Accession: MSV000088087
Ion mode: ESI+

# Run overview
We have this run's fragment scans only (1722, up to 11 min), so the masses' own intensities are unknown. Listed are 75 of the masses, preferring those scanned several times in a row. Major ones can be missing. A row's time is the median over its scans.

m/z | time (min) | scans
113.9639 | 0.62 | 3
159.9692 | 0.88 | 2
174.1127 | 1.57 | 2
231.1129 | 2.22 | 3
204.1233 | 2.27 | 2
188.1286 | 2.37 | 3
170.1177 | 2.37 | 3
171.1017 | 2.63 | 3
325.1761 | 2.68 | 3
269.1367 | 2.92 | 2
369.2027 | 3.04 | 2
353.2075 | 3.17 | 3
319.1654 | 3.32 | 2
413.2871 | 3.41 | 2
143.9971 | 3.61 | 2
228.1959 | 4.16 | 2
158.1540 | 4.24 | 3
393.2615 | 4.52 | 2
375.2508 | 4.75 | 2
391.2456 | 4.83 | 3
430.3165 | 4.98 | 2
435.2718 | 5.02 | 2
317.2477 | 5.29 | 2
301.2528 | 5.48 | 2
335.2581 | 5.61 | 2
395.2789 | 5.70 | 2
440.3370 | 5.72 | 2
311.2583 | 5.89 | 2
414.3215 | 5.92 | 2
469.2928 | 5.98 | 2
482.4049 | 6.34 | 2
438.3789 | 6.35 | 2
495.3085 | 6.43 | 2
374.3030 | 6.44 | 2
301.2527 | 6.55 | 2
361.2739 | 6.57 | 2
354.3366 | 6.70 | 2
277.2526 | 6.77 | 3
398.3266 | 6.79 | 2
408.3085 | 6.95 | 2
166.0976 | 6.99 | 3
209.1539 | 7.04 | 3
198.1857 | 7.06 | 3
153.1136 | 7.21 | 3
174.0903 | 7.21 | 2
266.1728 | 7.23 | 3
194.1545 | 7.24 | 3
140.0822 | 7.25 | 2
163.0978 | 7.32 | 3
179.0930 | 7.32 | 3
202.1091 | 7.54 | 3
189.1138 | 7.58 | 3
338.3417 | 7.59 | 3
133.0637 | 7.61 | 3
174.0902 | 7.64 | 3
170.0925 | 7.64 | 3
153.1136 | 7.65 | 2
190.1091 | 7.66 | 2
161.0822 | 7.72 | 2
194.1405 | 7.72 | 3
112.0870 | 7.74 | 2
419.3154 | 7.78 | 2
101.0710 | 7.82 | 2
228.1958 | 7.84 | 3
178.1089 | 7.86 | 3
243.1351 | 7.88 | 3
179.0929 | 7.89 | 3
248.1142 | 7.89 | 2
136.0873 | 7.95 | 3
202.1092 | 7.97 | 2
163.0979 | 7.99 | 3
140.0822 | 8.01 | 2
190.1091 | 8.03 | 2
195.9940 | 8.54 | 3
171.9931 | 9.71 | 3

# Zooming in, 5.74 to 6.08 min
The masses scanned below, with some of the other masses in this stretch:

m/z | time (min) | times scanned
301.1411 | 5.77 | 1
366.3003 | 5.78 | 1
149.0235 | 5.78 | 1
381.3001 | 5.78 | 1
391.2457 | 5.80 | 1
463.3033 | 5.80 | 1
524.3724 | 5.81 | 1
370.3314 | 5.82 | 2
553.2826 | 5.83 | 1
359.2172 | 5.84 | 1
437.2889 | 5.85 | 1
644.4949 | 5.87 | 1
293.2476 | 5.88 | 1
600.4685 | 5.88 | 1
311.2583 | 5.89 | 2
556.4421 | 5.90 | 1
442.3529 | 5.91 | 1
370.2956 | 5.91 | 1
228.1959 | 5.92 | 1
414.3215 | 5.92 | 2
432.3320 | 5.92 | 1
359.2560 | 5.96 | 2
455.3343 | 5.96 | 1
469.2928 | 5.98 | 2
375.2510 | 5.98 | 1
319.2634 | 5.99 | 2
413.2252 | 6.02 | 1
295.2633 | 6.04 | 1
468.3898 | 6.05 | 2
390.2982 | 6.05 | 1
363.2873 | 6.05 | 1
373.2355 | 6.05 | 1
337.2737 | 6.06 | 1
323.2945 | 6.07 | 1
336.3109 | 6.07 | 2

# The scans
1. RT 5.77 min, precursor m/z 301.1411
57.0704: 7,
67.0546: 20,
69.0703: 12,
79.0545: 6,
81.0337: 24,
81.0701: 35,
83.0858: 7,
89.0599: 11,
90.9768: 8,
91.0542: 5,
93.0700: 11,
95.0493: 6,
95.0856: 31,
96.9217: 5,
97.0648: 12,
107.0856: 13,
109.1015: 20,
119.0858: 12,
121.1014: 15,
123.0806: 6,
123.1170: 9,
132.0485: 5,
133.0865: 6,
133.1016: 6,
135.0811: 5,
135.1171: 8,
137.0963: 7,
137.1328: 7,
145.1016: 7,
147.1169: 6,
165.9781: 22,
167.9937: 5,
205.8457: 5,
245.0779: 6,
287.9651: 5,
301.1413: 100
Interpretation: C16H22NaO4+; most likely C16H22O4 as [M+Na]+. No structure assigned.
Peak assignments:
  57.0704 C4H9+
  67.0546 C5H7+
  69.0703 C5H9+
  79.0545 C6H7+
  81.0337 C5H5O+
  81.0701 C6H9+
  83.0858 C6H11+
  91.0542 C7H7+
  93.0700 C7H9+
  95.0493 C6H7O+
  95.0856 C7H11+
  97.0648 C6H9O+
  107.0856 C8H11+ (C8H11NaO4 lost)
  109.1015 C8H13+ (C8H9NaO4 lost)
  119.0858 C9H11+ (C7H11NaO4 lost)
  121.1014 C9H13+ (C7H9NaO4 lost)
  123.0806 C8H11O+ (C8H11NaO3 lost)
  123.1170 C9H15+ (C7H7NaO4 lost)
  133.1016 C10H13+ (C6H9NaO4 lost)
  135.0811 C9H11O+ (C7H11NaO3 lost)
  135.1171 C10H15+ (C6H7NaO4 lost)
  137.0963 C9H13O+ (C7H9NaO3 lost)
  137.1328 C10H17+ (C6H5NaO4 lost)
  145.1016 C11H13+ (C5H9NaO4 lost)
  147.1169 C11H15+ (C5H7NaO4 lost)
  245.0779 C12H14NaO4+ (C4H8 lost)
  301.1413 precursor

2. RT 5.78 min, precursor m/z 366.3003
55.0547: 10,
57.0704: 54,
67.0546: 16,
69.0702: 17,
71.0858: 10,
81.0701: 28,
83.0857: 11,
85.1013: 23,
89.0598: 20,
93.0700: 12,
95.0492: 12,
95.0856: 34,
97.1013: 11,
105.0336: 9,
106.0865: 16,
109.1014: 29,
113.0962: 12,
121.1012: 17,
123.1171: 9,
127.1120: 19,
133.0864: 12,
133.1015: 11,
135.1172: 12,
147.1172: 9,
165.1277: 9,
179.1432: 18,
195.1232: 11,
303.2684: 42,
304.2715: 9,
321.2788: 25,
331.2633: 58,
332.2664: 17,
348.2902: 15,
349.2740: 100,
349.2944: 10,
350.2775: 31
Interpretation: Ion formula C22H40NO3+; adduct and structure open.
Peak assignments:
  55.0547 C4H7+
  57.0704 C4H9+
  67.0546 C5H7+
  69.0702 C5H9+
  71.0858 C5H11+
  81.0701 C6H9+
  83.0857 C6H11+
  85.1013 C6H13+
  93.0700 C7H9+
  95.0492 C6H7O+
  95.0856 C7H11+
  97.1013 C7H13+
  105.0336 C7H5O+
  109.1014 C8H13+
  113.0962 C7H13O+
  121.1012 C9H13+
  123.1171 C9H15+
  127.1120 C8H15O+
  133.1015 C10H13+
  135.1172 C10H15+
  147.1172 C11H15+
  165.1277 C11H17O+
  179.1432 C12H19O+ (C10H21NO2 lost)
  303.2684 C21H35O+ (CH5NO2 lost)
  321.2788 C21H37O2+ (CH3NO lost)
  331.2633 C22H35O2+ (H2O + NH3 lost)
  348.2902 C22H38NO2+ (H2O lost)
  349.2740 C22H37O3+ (NH3 lost)

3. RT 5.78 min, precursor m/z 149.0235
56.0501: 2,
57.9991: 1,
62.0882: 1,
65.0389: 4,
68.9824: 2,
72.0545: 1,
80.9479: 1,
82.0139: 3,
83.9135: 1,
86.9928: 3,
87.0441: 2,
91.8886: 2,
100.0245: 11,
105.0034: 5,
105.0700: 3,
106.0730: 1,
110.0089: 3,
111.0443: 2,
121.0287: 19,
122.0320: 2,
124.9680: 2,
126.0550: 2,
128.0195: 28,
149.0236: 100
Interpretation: Ion formula C8H5O3+; adduct and structure open. A better scan would help confirm this.

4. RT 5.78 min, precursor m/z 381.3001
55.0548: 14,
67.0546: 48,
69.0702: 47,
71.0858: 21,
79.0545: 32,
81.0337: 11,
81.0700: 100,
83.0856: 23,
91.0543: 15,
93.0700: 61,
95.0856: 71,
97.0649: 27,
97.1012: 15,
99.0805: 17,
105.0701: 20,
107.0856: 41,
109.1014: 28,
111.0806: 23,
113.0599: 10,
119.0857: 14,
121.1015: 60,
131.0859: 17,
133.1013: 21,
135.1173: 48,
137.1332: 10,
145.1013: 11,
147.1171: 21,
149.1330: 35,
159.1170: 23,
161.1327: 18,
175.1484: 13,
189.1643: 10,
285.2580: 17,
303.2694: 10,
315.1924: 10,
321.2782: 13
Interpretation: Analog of FA 20:3;O2; mass difference +42.0470, +C3H6. Ion C23H41O4+, neutral C23H40O4. The link is tentative.
Peak assignments:
  55.0548 C4H7+
  67.0546 C5H7+
  69.0702 C5H9+
  71.0858 C5H11+
  79.0545 C6H7+
  81.0337 C5H5O+
  81.0700 C6H9+
  83.0856 C6H11+
  91.0543 C7H7+
  93.0700 C7H9+
  95.0856 C7H11+
  97.0649 C6H9O+
  97.1012 C7H13+
  99.0805 C6H11O+
  105.0701 C8H9+
  107.0856 C8H11+
  109.1014 C8H13+
  111.0806 C7H11O+
  119.0857 C9H11+
  121.1015 C9H13+
  131.0859 C10H11+
  133.1013 C10H13+
  135.1173 C10H15+
  137.1332 C10H17+
  145.1013 C11H13+
  147.1171 C11H15+
  149.1330 C11H17+
  161.1327 C12H17+
  175.1484 C13H19+
  189.1643 C14H21+ (C9H20O4 lost)

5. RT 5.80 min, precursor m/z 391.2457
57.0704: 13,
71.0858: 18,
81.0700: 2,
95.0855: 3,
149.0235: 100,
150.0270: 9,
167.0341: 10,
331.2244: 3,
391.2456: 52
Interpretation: Tentative composition C21H36NaO5+. Another ion of the same compound would help confirm this.
Peak assignments:
  57.0704 C4H9+
  71.0858 C5H11+
  149.0235 C8H5O3+
  167.0341 C8H7O4+
  391.2456 precursor

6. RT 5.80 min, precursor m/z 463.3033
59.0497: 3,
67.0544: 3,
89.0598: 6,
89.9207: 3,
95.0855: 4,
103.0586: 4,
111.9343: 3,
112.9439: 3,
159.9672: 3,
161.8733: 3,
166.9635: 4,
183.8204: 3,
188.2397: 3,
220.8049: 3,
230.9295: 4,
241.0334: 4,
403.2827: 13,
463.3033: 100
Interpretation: Tentative composition C25H44NaO6+.

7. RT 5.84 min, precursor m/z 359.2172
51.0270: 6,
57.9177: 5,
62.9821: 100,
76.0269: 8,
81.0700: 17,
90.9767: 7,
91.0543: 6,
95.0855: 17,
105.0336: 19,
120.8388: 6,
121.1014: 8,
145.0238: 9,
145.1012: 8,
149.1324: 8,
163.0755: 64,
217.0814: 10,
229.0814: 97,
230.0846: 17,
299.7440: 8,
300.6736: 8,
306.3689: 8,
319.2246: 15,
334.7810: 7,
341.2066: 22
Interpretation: Tentative composition C17H31N2O6+. The call may need more than this one scan.
Peak assignments:
  81.0700 C6H9+
  91.0543 C7H7+
  95.0855 C7H11+
  105.0336 C7H5O+
  121.1014 C9H13+
  145.0238 C4H5N2O4+
  145.1012 C11H13+
  149.1324 C11H17+
  163.0755 C10H11O2+
  217.0814 C8H13N2O5+ (C9H18O lost)
  229.0814 C9H13N2O5+ (C8H18O lost)
  341.2066 C17H29N2O5+ (H2O lost)

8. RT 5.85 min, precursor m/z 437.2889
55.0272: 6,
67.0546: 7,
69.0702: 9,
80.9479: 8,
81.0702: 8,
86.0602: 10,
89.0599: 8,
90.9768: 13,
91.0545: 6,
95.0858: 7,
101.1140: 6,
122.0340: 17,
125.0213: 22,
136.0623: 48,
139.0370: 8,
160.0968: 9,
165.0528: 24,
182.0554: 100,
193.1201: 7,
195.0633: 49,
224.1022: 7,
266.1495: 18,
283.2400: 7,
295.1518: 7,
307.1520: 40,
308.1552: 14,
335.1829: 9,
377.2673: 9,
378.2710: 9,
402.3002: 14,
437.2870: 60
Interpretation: Small ions: 160.0968 C7H14NO3+, 136.0623 C5H6N5+, 95.0858 C7H11+, 91.0545 C7H7+, 89.0599 C4H9O2+, 86.0602 C4H8NO+, 81.0702 C6H9+, 69.0702 C5H9+, 67.0546 C5H7+. Commonly read as 136.0623 (protonated adenine), though other structures fit. Formula: undetermined. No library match.

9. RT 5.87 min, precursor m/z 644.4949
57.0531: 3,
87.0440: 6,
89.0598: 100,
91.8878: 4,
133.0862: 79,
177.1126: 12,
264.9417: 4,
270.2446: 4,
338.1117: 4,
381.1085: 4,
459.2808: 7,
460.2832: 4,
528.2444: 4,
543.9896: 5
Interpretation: C32H70NO11+; most likely C32H66O11 as [M+NH4]+. No structure assigned.
Peak assignments:
  87.0440 C4H7O2+
  89.0598 C4H9O2+
  133.0862 C6H13O3+
  177.1126 C8H17O4+
  459.2808 C20H43O11+ (C12H27N lost)
Candidates for C32H66O11 [M+NH4]+, with the chance of each:
  CCCCCCCCCCCCOCCOCCOCCOCCOCCOCCOCCOCCOCCOCCO, p=0.37
  CC(C)CC(C)CC(CC(C)C)OCCOCCOCCOCCOCCOCCOCCOCCOCCOCCO, p=0.06
  CCCCCCCCCCC(C)OCCOCCOCCOCCOCCOCCOCCOCCOCCOCCO (in silico), p=0.04
  not listed, p=0.53

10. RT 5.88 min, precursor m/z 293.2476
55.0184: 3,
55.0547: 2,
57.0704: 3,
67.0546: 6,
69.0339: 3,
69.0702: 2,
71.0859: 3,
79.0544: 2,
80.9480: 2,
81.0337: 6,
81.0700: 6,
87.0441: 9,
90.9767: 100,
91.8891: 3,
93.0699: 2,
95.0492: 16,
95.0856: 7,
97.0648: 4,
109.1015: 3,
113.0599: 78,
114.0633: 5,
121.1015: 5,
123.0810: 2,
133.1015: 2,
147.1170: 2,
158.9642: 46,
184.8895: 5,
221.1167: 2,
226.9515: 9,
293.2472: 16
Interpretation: Tentative composition C19H33O2+. Much of the strong signal is not assigned to this ion.

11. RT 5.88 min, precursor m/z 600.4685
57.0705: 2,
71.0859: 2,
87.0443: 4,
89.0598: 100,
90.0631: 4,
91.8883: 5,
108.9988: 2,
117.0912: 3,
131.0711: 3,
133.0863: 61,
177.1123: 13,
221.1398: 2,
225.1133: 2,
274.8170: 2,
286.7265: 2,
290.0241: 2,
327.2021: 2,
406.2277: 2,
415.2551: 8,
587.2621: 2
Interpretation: Likely Polidocanol, CCCCCCCCCCCCOCCOCCOCCOCCOCCOCCOCCOCCOCCO or a close isomer (C30H62O10, [M+NH4]+). Likely class: Organooxygen compounds.
Peak assignments:
  87.0443 C4H7O2+
  89.0598 C4H9O2+
  133.0863 C6H13O3+
  177.1123 C8H17O4+
  415.2551 C18H39O10+ (C12H27N lost)

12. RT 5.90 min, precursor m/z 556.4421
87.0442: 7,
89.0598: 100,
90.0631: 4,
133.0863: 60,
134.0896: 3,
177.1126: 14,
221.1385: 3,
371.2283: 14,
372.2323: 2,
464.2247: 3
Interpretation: Likely Octaethylene glycol monododecyl ether, CCCCCCCCCCCCOCCOCCOCCOCCOCCOCCOCCOCCO or a close isomer (C28H58O9, [M+NH4]+).
Peak assignments:
  87.0442 C4H7O2+
  89.0598 C4H9O2+
  133.0863 C6H13O3+
  177.1126 C8H17O4+
  371.2283 C16H35O9+ (C12H27N lost)

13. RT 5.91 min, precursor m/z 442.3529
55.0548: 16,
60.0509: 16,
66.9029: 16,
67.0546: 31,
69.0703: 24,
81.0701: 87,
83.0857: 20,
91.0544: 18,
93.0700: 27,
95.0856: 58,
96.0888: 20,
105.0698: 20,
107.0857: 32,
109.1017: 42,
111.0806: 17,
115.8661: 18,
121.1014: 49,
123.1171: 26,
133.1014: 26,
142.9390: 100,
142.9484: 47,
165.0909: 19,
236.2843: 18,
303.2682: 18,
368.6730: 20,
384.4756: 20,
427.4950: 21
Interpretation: Tentative composition C25H48NO5+.
Peak assignments:
  55.0548 C4H7+
  67.0546 C5H7+
  69.0703 C5H9+
  81.0701 C6H9+
  83.0857 C6H11+
  91.0544 C7H7+
  93.0700 C7H9+
  95.0856 C7H11+
  105.0698 C8H9+
  107.0857 C8H11+
  109.1017 C8H13+
  111.0806 C7H11O+
  121.1014 C9H13+
  123.1171 C9H15+
  133.1014 C10H13+
  165.0909 C10H13O2+

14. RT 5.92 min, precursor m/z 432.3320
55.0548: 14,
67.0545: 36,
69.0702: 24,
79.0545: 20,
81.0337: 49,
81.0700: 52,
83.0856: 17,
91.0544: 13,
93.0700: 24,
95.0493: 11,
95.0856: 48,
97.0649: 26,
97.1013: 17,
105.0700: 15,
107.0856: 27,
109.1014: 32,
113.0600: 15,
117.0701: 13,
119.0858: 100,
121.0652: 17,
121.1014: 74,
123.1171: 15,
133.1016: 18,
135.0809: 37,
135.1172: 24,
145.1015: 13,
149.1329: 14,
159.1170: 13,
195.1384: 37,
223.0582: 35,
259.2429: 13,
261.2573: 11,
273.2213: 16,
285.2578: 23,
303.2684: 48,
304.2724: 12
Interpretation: Tentative composition C23H46NO6+. Another ion of the same compound would help confirm this.
Peak assignments:
  55.0548 C4H7+
  67.0545 C5H7+
  69.0702 C5H9+
  79.0545 C6H7+
  81.0337 C5H5O+
  81.0700 C6H9+
  83.0856 C6H11+
  91.0544 C7H7+
  93.0700 C7H9+
  95.0493 C6H7O+
  95.0856 C7H11+
  97.0649 C6H9O+
  97.1013 C7H13+
  105.0700 C8H9+
  107.0856 C8H11+
  109.1014 C8H13+
  113.0600 C6H9O2+
  117.0701 C9H9+
  119.0858 C9H11+
  121.0652 C8H9O+
  121.1014 C9H13+
  123.1171 C9H15+
  133.1016 C10H13+
  135.0809 C9H11O+
  135.1172 C10H15+
  145.1015 C11H13+
  149.1329 C11H17+
  159.1170 C12H15+
  195.1384 C12H19O2+
  285.2578 C21H33+
  303.2684 C21H35O+

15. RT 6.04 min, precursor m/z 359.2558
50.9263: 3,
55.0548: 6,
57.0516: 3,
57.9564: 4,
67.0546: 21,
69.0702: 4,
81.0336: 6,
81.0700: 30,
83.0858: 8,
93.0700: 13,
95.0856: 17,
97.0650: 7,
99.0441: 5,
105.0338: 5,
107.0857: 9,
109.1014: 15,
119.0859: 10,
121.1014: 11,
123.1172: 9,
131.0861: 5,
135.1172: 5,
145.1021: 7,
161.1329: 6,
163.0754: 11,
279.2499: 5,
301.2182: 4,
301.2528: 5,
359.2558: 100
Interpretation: Ion formula C21H36NaO3+; adduct and structure open. Another ion of the same compound would help confirm this.
Peak assignments:
  55.0548 C4H7+
  67.0546 C5H7+
  69.0702 C5H9+
  81.0336 C5H5O+
  81.0700 C6H9+
  83.0858 C6H11+
  93.0700 C7H9+
  95.0856 C7H11+
  97.0650 C6H9O+
  99.0441 C5H7O2+
  105.0338 C7H5O+
  107.0857 C8H11+
  109.1014 C8H13+
  119.0859 C9H11+
  121.1014 C9H13+
  123.1172 C9H15+
  131.0861 C10H11+
  135.1172 C10H15+
  145.1021 C11H13+
  161.1329 C12H17+ (C9H19NaO3 lost)
  163.0754 C10H11O2+
  301.2528 C21H33O+
  359.2558 precursor

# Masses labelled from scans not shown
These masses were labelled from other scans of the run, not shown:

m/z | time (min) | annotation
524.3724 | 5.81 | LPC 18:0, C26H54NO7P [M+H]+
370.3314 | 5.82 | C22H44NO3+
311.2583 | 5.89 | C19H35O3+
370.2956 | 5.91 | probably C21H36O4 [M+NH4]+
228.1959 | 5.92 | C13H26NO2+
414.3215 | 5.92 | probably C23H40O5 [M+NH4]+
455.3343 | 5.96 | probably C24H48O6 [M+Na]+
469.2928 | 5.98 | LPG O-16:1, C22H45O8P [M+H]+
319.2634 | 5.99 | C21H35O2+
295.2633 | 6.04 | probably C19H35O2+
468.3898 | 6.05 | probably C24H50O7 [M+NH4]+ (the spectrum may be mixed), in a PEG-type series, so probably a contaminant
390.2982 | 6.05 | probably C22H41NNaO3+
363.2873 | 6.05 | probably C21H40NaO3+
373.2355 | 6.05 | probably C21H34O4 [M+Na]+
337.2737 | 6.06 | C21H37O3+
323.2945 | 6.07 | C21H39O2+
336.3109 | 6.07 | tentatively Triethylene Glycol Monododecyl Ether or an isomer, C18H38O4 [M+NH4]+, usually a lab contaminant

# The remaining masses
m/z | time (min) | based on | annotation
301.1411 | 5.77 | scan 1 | probably C16H22O4 [M+Na]+
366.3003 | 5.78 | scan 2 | C22H40NO3+
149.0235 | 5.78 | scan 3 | probably C8H5O3+
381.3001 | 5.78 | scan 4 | C23H41O4+
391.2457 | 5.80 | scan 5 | tentatively C21H36NaO5+
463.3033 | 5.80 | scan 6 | tentatively C25H44NaO6+
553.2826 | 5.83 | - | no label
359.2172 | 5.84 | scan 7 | tentatively C17H31N2O6+
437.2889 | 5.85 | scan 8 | no label
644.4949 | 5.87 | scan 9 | probably C32H66O11 [M+NH4]+, in a PEG-type series, so probably a contaminant
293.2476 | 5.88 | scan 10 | tentatively C19H33O2+ (the spectrum may be mixed)
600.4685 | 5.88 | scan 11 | likely Polidocanol or an isomer, C30H62O10 [M+NH4]+, usually a lab contaminant
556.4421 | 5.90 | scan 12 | likely Octaethylene glycol monododecyl ether or an isomer, C28H58O9 [M+NH4]+, usually a lab contaminant
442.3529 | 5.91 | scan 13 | tentatively C25H48NO5+
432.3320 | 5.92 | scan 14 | tentatively C23H46NO6+
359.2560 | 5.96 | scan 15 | probably C21H36NaO3+
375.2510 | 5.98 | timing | probably [M+Na]+ of the molecule that gives 370.2956 (C21H36O4)
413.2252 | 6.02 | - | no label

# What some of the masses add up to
- At 5.91 min, 2 masses probably come from one molecule, C21H36O4: 370.2956 [M+NH4]+ and 375.2510 [M+Na]+.